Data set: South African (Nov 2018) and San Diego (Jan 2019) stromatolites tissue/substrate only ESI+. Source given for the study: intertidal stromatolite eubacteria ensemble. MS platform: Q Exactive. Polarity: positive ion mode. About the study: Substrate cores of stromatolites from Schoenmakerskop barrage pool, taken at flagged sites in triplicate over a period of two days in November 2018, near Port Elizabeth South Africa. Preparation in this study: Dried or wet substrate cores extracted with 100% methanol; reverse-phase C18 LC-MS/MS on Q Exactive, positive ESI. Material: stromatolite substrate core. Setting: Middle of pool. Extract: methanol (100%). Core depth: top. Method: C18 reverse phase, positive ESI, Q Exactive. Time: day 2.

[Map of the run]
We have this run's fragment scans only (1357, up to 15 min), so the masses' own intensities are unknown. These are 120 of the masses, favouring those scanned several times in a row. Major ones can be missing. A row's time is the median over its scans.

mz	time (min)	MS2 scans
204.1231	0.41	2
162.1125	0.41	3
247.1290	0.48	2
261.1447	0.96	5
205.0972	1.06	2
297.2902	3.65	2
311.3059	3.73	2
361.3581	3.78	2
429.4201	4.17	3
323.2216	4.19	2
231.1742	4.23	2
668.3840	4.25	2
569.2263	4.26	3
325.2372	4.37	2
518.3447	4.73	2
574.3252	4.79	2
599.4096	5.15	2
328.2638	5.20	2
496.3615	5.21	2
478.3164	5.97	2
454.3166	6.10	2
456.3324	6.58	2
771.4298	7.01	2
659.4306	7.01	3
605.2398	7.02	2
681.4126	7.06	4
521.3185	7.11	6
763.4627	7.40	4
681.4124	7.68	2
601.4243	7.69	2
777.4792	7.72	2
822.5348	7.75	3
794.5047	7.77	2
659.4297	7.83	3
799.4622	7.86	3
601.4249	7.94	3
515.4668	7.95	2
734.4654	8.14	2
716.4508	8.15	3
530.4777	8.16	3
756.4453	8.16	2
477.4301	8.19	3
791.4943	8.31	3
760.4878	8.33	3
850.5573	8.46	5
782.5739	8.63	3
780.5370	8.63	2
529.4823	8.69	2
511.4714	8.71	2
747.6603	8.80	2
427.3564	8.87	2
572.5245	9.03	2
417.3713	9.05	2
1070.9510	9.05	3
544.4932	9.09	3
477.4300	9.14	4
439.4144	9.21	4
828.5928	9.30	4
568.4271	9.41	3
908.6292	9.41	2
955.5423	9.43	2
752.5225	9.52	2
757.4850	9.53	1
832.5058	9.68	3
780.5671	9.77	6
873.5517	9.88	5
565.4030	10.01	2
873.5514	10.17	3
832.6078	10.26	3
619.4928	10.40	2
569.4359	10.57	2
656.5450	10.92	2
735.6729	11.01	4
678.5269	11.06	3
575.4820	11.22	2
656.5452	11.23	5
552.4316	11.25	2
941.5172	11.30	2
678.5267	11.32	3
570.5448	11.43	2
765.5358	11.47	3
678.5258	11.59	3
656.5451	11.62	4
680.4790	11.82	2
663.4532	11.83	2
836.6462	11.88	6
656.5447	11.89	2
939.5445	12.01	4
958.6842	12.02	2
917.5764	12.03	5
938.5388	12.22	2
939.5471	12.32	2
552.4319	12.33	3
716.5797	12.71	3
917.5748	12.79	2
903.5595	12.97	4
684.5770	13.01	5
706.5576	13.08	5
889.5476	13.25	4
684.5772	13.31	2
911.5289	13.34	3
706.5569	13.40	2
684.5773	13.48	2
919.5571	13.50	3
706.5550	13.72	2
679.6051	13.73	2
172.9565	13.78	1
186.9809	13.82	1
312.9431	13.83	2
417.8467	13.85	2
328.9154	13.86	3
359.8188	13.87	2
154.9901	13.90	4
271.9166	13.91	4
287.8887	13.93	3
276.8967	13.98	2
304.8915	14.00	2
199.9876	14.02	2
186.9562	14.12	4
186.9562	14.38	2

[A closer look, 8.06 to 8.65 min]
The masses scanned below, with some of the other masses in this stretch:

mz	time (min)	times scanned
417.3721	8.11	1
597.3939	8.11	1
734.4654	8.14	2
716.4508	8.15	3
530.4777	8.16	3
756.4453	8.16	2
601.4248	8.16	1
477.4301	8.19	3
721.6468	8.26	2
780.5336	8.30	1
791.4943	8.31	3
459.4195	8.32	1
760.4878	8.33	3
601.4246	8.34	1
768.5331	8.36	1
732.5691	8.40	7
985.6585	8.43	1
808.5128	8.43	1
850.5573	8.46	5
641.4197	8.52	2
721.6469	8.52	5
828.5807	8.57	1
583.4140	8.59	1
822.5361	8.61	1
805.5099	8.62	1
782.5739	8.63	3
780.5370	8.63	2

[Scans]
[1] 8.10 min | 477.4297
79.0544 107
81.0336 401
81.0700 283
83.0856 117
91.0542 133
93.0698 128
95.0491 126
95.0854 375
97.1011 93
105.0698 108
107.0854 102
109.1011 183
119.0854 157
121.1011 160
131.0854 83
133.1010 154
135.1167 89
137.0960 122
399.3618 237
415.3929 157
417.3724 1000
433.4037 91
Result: Likely formula C31H56O3 ([M+H]+, ion C31H57O3+).
Peak formulas, by exact mass: 79.0544 C6H7+; 81.0336 C5H5O+; 81.0700 C6H9+; 83.0856 C6H11+; 91.0542 C7H7+; 93.0698 C7H9+; 95.0491 C6H7O+; 95.0854 C7H11+; 97.1011 C7H13+; 105.0698 C8H9+; 107.0854 C8H11+; 109.1011 C8H13+; 119.0854 C9H11+; 121.1011 C9H13+; 131.0854 C10H11+; 133.1010 C10H13+; 135.1167 C10H15+; 137.0960 C9H13O+; 399.3618 C28H47O+; 415.3929 C29H51O+ (C2H6O2 lost); 417.3724 C28H49O2+ (C3H8O lost); 433.4037 C29H53O2+ (C2H4O lost)

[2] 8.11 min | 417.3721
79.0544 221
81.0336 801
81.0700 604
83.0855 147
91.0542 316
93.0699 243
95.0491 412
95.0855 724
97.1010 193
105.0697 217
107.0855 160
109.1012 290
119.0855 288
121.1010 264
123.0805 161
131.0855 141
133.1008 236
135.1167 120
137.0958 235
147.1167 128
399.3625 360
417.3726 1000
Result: Best ion formula, uncertain: C28H49O2+.
Peak formulas, by exact mass: 79.0544 C6H7+; 81.0336 C5H5O+; 81.0700 C6H9+; 83.0855 C6H11+; 91.0542 C7H7+; 93.0699 C7H9+; 95.0491 C6H7O+; 95.0855 C7H11+; 97.1010 C7H13+; 105.0697 C8H9+; 107.0855 C8H11+; 109.1012 C8H13+; 119.0855 C9H11+; 121.1010 C9H13+; 123.0805 C8H11O+; 131.0855 C10H11+; 133.1008 C10H13+; 135.1167 C10H15+; 137.0958 C9H13O+; 147.1167 C11H15+; 399.3625 C28H47O+ (H2O lost); 417.3726 precursor

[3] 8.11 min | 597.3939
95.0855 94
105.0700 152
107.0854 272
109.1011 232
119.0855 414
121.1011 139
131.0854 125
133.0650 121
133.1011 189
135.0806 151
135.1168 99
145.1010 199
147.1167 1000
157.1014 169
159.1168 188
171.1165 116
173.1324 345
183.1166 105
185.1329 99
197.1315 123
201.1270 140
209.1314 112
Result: Composition C40H53O4+; not identified further. Likely class: Prenol lipids.
Peak formulas, by exact mass: 95.0855 C7H11+; 105.0700 C8H9+; 107.0854 C8H11+; 109.1011 C8H13+; 119.0855 C9H11+; 121.1011 C9H13+; 131.0854 C10H11+; 133.0650 C9H9O+; 133.1011 C10H13+; 135.0806 C9H11O+; 135.1168 C10H15+; 145.1010 C11H13+; 147.1167 C11H15+; 157.1014 C12H13+; 159.1168 C12H15+; 171.1165 C13H15+; 173.1324 C13H17+; 183.1166 C14H15+; 185.1329 C14H17+; 197.1315 C15H17+; 201.1270 C14H17O+; 209.1314 C16H17+

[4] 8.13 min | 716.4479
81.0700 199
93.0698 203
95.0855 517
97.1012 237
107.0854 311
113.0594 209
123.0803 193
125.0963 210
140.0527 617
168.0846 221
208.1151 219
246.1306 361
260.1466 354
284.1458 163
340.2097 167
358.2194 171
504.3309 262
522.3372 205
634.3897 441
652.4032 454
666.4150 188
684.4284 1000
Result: By mass alone: 125.0963 C8H13O+, 123.0803 C8H11O+, 107.0854 C8H11+, 97.1012 C7H13+, 95.0855 C7H11+, 93.0698 C7H9+, 81.0700 C6H9+.

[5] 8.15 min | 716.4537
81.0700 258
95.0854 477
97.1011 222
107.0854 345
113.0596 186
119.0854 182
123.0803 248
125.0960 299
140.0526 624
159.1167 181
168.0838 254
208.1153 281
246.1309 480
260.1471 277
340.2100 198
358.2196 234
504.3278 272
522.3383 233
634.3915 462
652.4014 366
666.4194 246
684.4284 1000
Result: Precursor loses CH4O to 684.4284. By mass alone: 159.1167 C12H15+, 125.0960 C8H13O+, 123.0803 C8H11O+, 119.0854 C9H11+, 113.0596 C6H9O2+, 107.0854 C8H11+, 97.1011 C7H13+, 95.0854 C7H11+, 81.0700 C6H9+.

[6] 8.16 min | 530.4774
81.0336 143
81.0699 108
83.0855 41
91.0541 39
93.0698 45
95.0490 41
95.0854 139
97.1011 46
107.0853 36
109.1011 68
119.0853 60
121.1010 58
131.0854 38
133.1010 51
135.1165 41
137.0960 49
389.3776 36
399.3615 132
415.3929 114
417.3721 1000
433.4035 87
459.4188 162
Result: Likely formula C31H60O5 ([M+NH4]+, ion C31H64NO5+).
Peak formulas, by exact mass: 81.0336 C5H5O+; 81.0699 C6H9+; 83.0855 C6H11+; 93.0698 C7H9+; 95.0490 C6H7O+; 95.0854 C7H11+; 97.1011 C7H13+; 109.1011 C8H13+; 119.0853 C9H11+; 121.1010 C9H13+; 133.1010 C10H13+; 135.1165 C10H15+; 137.0960 C9H13O+; 399.3615 C28H47O+; 415.3929 C29H51O+; 417.3721 C28H49O2+; 433.4035 C29H53O2+; 459.4188 C31H55O2+

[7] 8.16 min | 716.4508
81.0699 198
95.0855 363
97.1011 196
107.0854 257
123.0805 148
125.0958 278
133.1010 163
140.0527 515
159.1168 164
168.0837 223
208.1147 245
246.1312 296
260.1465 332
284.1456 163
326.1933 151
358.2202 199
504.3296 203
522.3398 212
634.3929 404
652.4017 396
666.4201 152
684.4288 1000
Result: By mass alone: 159.1168 C12H15+, 133.1010 C10H13+, 123.0805 C8H11O+, 107.0854 C8H11+, 97.1011 C7H13+, 95.0855 C7H11+, 81.0699 C6H9+.

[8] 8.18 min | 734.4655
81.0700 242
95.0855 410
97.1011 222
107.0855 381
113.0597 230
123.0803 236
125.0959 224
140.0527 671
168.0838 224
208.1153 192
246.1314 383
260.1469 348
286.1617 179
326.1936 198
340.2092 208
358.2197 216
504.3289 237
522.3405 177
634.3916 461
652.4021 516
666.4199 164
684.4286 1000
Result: By mass alone: 125.0959 C8H13O+, 123.0803 C8H11O+, 113.0597 C6H9O2+, 107.0855 C8H11+, 97.1011 C7H13+, 95.0855 C7H11+, 81.0700 C6H9+. Tentative formulas, best first: C41H68NO8S+, score 0.21.

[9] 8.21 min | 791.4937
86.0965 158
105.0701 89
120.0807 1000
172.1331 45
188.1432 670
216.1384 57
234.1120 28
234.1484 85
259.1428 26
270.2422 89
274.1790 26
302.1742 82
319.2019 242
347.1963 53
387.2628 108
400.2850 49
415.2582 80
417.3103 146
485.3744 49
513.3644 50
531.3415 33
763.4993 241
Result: Best ion formula, uncertain: C45H67N4O8+.
Peak formulas, by exact mass: 86.0965 C5H12N+; 105.0701 C8H9+; 120.0807 C8H10N+; 172.1331 C9H18NO2+; 188.1432 C13H18N+; 216.1384 C14H18NO+; 234.1484 C14H20NO2+; 270.2422 C16H32NO2+; 302.1742 C18H24NO3+; 319.2019 C18H27N2O3+; 347.1963 C19H27N2O4+; 387.2628 C23H35N2O3+; 400.2850 C25H38NO3+; 415.2582 C24H35N2O4+; 417.3103 C25H41N2O3+; 485.3744 C30H49N2O3+; 513.3644 C26H49N4O6+; 763.4993 C44H67N4O7+ (CO lost)

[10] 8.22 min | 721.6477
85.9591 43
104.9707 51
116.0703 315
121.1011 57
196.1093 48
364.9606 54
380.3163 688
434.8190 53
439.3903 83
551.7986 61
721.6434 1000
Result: By mass alone: 121.1011 C9H13+, 116.0703 C5H10NO2+.

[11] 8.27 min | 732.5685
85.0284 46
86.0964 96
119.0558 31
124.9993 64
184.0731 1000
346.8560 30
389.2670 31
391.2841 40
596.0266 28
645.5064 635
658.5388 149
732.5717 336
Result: Tentatively the lipid SM 34:3;O3 (C39H75N2O7P, [M+NH4]+). This scan alone may not settle the call.
Peak formulas, by exact mass: 85.0284 C4H5O2+; 86.0964 C5H12N+; 124.9993 C2H6O4P+; 184.0731 C5H15NO4P+; 732.5717 precursor

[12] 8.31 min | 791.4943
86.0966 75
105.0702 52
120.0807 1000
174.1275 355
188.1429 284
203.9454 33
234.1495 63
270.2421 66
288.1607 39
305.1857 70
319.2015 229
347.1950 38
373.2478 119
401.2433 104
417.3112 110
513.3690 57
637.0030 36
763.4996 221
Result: Best ion formula, uncertain: C45H67N4O8+.
Peak formulas, by exact mass: 86.0966 C5H12N+; 105.0702 C8H9+; 120.0807 C8H10N+; 174.1275 C12H16N+; 188.1429 C13H18N+; 234.1495 C14H20NO2+; 270.2421 C16H32NO2+; 305.1857 C17H25N2O3+; 319.2015 C18H27N2O3+; 373.2478 C22H33N2O3+; 401.2433 C23H33N2O4+; 417.3112 C25H41N2O3+; 513.3690 C31H49N2O4+; 763.4996 C44H67N4O7+ (CO lost)

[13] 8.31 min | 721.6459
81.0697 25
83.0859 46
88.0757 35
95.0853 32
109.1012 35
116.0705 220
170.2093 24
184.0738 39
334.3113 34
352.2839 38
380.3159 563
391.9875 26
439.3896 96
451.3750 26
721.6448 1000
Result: By mass alone: 116.0705 C5H10NO2+, 109.1012 C8H13+, 95.0853 C7H11+, 88.0757 C4H10NO+, 83.0859 C6H11+.

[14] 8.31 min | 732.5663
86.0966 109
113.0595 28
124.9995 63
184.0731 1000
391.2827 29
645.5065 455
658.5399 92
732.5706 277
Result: Tentatively the lipid SM 34:3;O3 (C39H75N2O7P, [M+NH4]+). This scan alone may not settle the call.
Peak formulas, by exact mass: 86.0966 C5H12N+; 124.9995 C2H6O4P+; 184.0731 C5H15NO4P+; 732.5706 precursor

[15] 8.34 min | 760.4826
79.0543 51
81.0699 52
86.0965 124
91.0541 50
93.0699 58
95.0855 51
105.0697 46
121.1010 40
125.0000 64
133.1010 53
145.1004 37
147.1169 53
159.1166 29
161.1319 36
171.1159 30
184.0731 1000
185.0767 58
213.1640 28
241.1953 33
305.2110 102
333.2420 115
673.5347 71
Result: By mass alone: 147.1169 C11H15+, 133.1010 C10H13+, 95.0855 C7H11+, 93.0699 C7H9+, 86.0965 C5H12N+, 81.0699 C6H9+, 79.0543 C6H7+.

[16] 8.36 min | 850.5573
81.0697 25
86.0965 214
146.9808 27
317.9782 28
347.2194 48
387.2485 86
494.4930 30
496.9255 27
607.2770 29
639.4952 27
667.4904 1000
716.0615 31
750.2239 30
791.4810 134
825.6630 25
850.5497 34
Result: Best ion formula, uncertain: C45H82NNaO10P+.
Peak formulas, by exact mass: 86.0965 C5H12N+; 347.2194 C19H32NaO4+; 387.2485 C22H36NaO4+; 791.4810 C42H73NaO10P+ (C3H9N lost); 850.5497 precursor

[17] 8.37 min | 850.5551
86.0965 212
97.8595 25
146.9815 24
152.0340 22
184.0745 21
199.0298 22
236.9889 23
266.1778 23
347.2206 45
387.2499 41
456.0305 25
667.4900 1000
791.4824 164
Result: Best ion formula, uncertain: C45H82NNaO10P+.
Peak formulas, by exact mass: 86.0965 C5H12N+; 791.4824 C42H73NaO10P+ (C3H9N lost)

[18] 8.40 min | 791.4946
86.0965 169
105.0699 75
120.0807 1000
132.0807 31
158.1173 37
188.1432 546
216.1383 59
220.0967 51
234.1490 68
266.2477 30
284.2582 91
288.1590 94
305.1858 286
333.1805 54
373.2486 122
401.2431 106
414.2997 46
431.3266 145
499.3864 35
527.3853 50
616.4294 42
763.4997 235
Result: Best ion formula, uncertain: C45H67N4O8+.
Peak formulas, by exact mass: 86.0965 C5H12N+; 105.0699 C8H9+; 120.0807 C8H10N+; 188.1432 C13H18N+; 216.1383 C14H18NO+; 220.0967 C12H14NO3+; 234.1490 C14H20NO2+; 284.2582 C17H34NO2+; 288.1590 C17H22NO3+; 305.1858 C17H25N2O3+; 333.1805 C18H25N2O4+; 373.2486 C22H33N2O3+; 401.2431 C23H33N2O4+; 414.2997 C26H40NO3+; 431.3266 C26H43N2O3+; 527.3853 C32H51N2O4+; 616.4294 C35H58N3O6+; 763.4997 C44H67N4O7+ (CO lost)

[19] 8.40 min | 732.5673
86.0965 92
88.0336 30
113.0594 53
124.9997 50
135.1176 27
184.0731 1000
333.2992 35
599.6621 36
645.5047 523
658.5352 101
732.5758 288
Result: Tentatively the lipid SM 34:3;O3 (C39H75N2O7P, [M+NH4]+). This scan alone may not settle the call.
Peak formulas, by exact mass: 86.0965 C5H12N+; 113.0594 C6H9O2+; 124.9997 C2H6O4P+; 184.0731 C5H15NO4P+

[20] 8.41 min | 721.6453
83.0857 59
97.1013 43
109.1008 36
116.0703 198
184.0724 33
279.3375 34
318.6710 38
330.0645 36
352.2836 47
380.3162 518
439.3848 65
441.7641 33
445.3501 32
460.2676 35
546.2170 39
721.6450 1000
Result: Tentative formulas, best first: C44H85N2O5+, score 0.71. If C44H85N2O5+: assigned ions: 380.3162 C23H42NO3+, 352.2836 C21H38NO3+, 116.0703 C5H10NO2+, 109.1008 C8H13+, 97.1013 C7H13+, 83.0857 C6H11+.

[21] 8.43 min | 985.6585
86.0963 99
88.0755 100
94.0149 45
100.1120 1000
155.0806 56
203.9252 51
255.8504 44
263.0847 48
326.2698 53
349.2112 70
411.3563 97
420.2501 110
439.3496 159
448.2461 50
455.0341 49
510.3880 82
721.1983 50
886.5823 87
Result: Tentatively CCCCCCCCCCC1OC(=O)C(CC(C)C)N(C)C(=O)C(C(C)C)NC(=O)C(Cc2ccccc2)NC(=O)C(C(C)CC)OC(=O)C(C(C)OC)NC(=O)C(C)NC(=O)C(CC(C)C)NC1=O or a related isomer (C53H88N6O11, [M+H]+). Likely class: Peptidomimetics.
Structure candidates for C53H88N6O11 [M+H]+, most likely first: CCCCCCCCCCC1OC(=O)C(CC(C)C)N(C)C(=O)C(C(C)C)NC(=O)C(Cc2ccccc2)NC(=O)C(C(C)CC)OC(=O)C(C(C)OC)NC(=O)C(C)NC(=O)C(CC(C)C)NC1=O 0.18; something else 0.82
Peak formulas, by exact mass: 86.0963 C5H12N+; 88.0755 C4H10NO+; 100.1120 C6H14N+; 155.0806 C7H11N2O2+; 263.0847 C21H11+; 326.2698 C19H36NO3+; 349.2112 C19H29N2O4+; 420.2501 C22H34N3O5+; 439.3496 C20H47N4O6+

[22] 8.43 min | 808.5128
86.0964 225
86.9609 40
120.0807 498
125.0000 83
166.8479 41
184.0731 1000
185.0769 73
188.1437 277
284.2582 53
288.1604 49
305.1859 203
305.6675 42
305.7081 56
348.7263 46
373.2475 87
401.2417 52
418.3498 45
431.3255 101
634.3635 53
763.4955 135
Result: By mass alone: 120.0807 C8H10N+, 86.0964 C5H12N+. Commonly read as 120.0807 (phenylalanine immonium), though other structures fit.

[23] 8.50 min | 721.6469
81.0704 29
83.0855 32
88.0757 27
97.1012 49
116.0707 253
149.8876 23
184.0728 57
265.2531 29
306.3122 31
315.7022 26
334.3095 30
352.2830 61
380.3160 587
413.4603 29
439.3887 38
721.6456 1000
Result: By mass alone: 116.0707 C5H10NO2+, 97.1012 C7H13+, 83.0855 C6H11+. Tentative formulas, best first: C44H85N2O5+, score 0.23.

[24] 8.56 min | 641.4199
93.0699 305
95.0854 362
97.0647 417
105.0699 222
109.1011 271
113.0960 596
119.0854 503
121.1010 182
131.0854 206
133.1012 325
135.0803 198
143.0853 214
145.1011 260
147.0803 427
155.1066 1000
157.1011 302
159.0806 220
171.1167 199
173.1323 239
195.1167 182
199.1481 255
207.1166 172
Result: Best ion formula, uncertain: C42H57O5+.
Peak formulas, by exact mass: 93.0699 C7H9+; 95.0854 C7H11+; 97.0647 C6H9O+; 105.0699 C8H9+; 109.1011 C8H13+; 113.0960 C7H13O+; 119.0854 C9H11+; 121.1010 C9H13+; 131.0854 C10H11+; 133.1012 C10H13+; 135.0803 C9H11O+; 143.0853 C11H11+; 145.1011 C11H13+; 147.0803 C10H11O+; 155.1066 C9H15O2+; 157.1011 C12H13+; 159.0806 C11H11O+; 171.1167 C13H15+; 173.1323 C13H17+; 195.1167 C15H15+; 199.1481 C15H19+; 207.1166 C16H15+

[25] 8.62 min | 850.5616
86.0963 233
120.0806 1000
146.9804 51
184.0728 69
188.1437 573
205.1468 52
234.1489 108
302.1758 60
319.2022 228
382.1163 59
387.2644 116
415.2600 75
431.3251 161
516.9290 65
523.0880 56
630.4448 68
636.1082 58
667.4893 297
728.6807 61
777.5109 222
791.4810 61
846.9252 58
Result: Best ion formula, uncertain: C45H82NNaO10P+.
Peak formulas, by exact mass: 86.0963 C5H12N+; 120.0806 C8H10N+; 188.1437 C13H18N+; 234.1489 C14H20NO2+; 302.1758 C18H24NO3+; 431.3251 C22H49NaO4P+; 630.4448 C32H66NNaO7P+; 791.4810 C42H73NaO10P+ (C3H9N lost)

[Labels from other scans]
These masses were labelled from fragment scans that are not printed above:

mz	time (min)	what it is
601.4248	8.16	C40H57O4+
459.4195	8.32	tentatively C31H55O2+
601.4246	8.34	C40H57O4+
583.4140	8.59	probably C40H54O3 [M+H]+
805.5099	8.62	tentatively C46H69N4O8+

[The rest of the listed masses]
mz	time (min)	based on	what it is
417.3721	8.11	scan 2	tentatively C28H49O2+
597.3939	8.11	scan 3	C40H53O4+
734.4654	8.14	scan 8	unknown
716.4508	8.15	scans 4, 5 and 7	unknown
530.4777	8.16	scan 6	probably C31H60O5 [M+NH4]+
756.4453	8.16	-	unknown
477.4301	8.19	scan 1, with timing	probably [M+H-2H2O]+ of the molecule that gives 530.4777 (C31H60O5)
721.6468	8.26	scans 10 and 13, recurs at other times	unknown (perhaps background, or a peak's tail)
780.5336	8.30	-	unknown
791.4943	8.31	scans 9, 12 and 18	tentatively C45H67N4O8+
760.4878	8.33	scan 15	unknown
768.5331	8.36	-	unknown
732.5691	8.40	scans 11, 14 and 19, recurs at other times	tentatively SM 34:3;O3, C39H75N2O7P [M+NH4]+ (perhaps background, or a peak's tail)
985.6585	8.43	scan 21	tentatively CCCCCCCCCCC1OC(=O)C(CC(C)C)N(C)C(=O)C(C(C)C)NC(=O)C(Cc2ccccc2)NC(=O)C(C(C)CC)OC(=O)C(C(C)OC)NC(=O)C(C)NC(=O)C(CC(C)C)NC1=O or an isomer, C53H88N6O11 [M+H]+
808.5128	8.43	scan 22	unknown
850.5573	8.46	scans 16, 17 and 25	tentatively C45H82NNaO10P+
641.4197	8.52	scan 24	tentatively C42H57O5+
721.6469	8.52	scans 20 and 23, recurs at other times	unknown (perhaps background, or a peak's tail)
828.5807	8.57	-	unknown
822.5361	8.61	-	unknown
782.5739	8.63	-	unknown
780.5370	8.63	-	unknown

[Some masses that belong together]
- At 8.16 min, 2 masses probably come from one molecule, C31H60O5: 530.4777 [M+NH4]+ and 477.4301 [M+H-2H2O]+.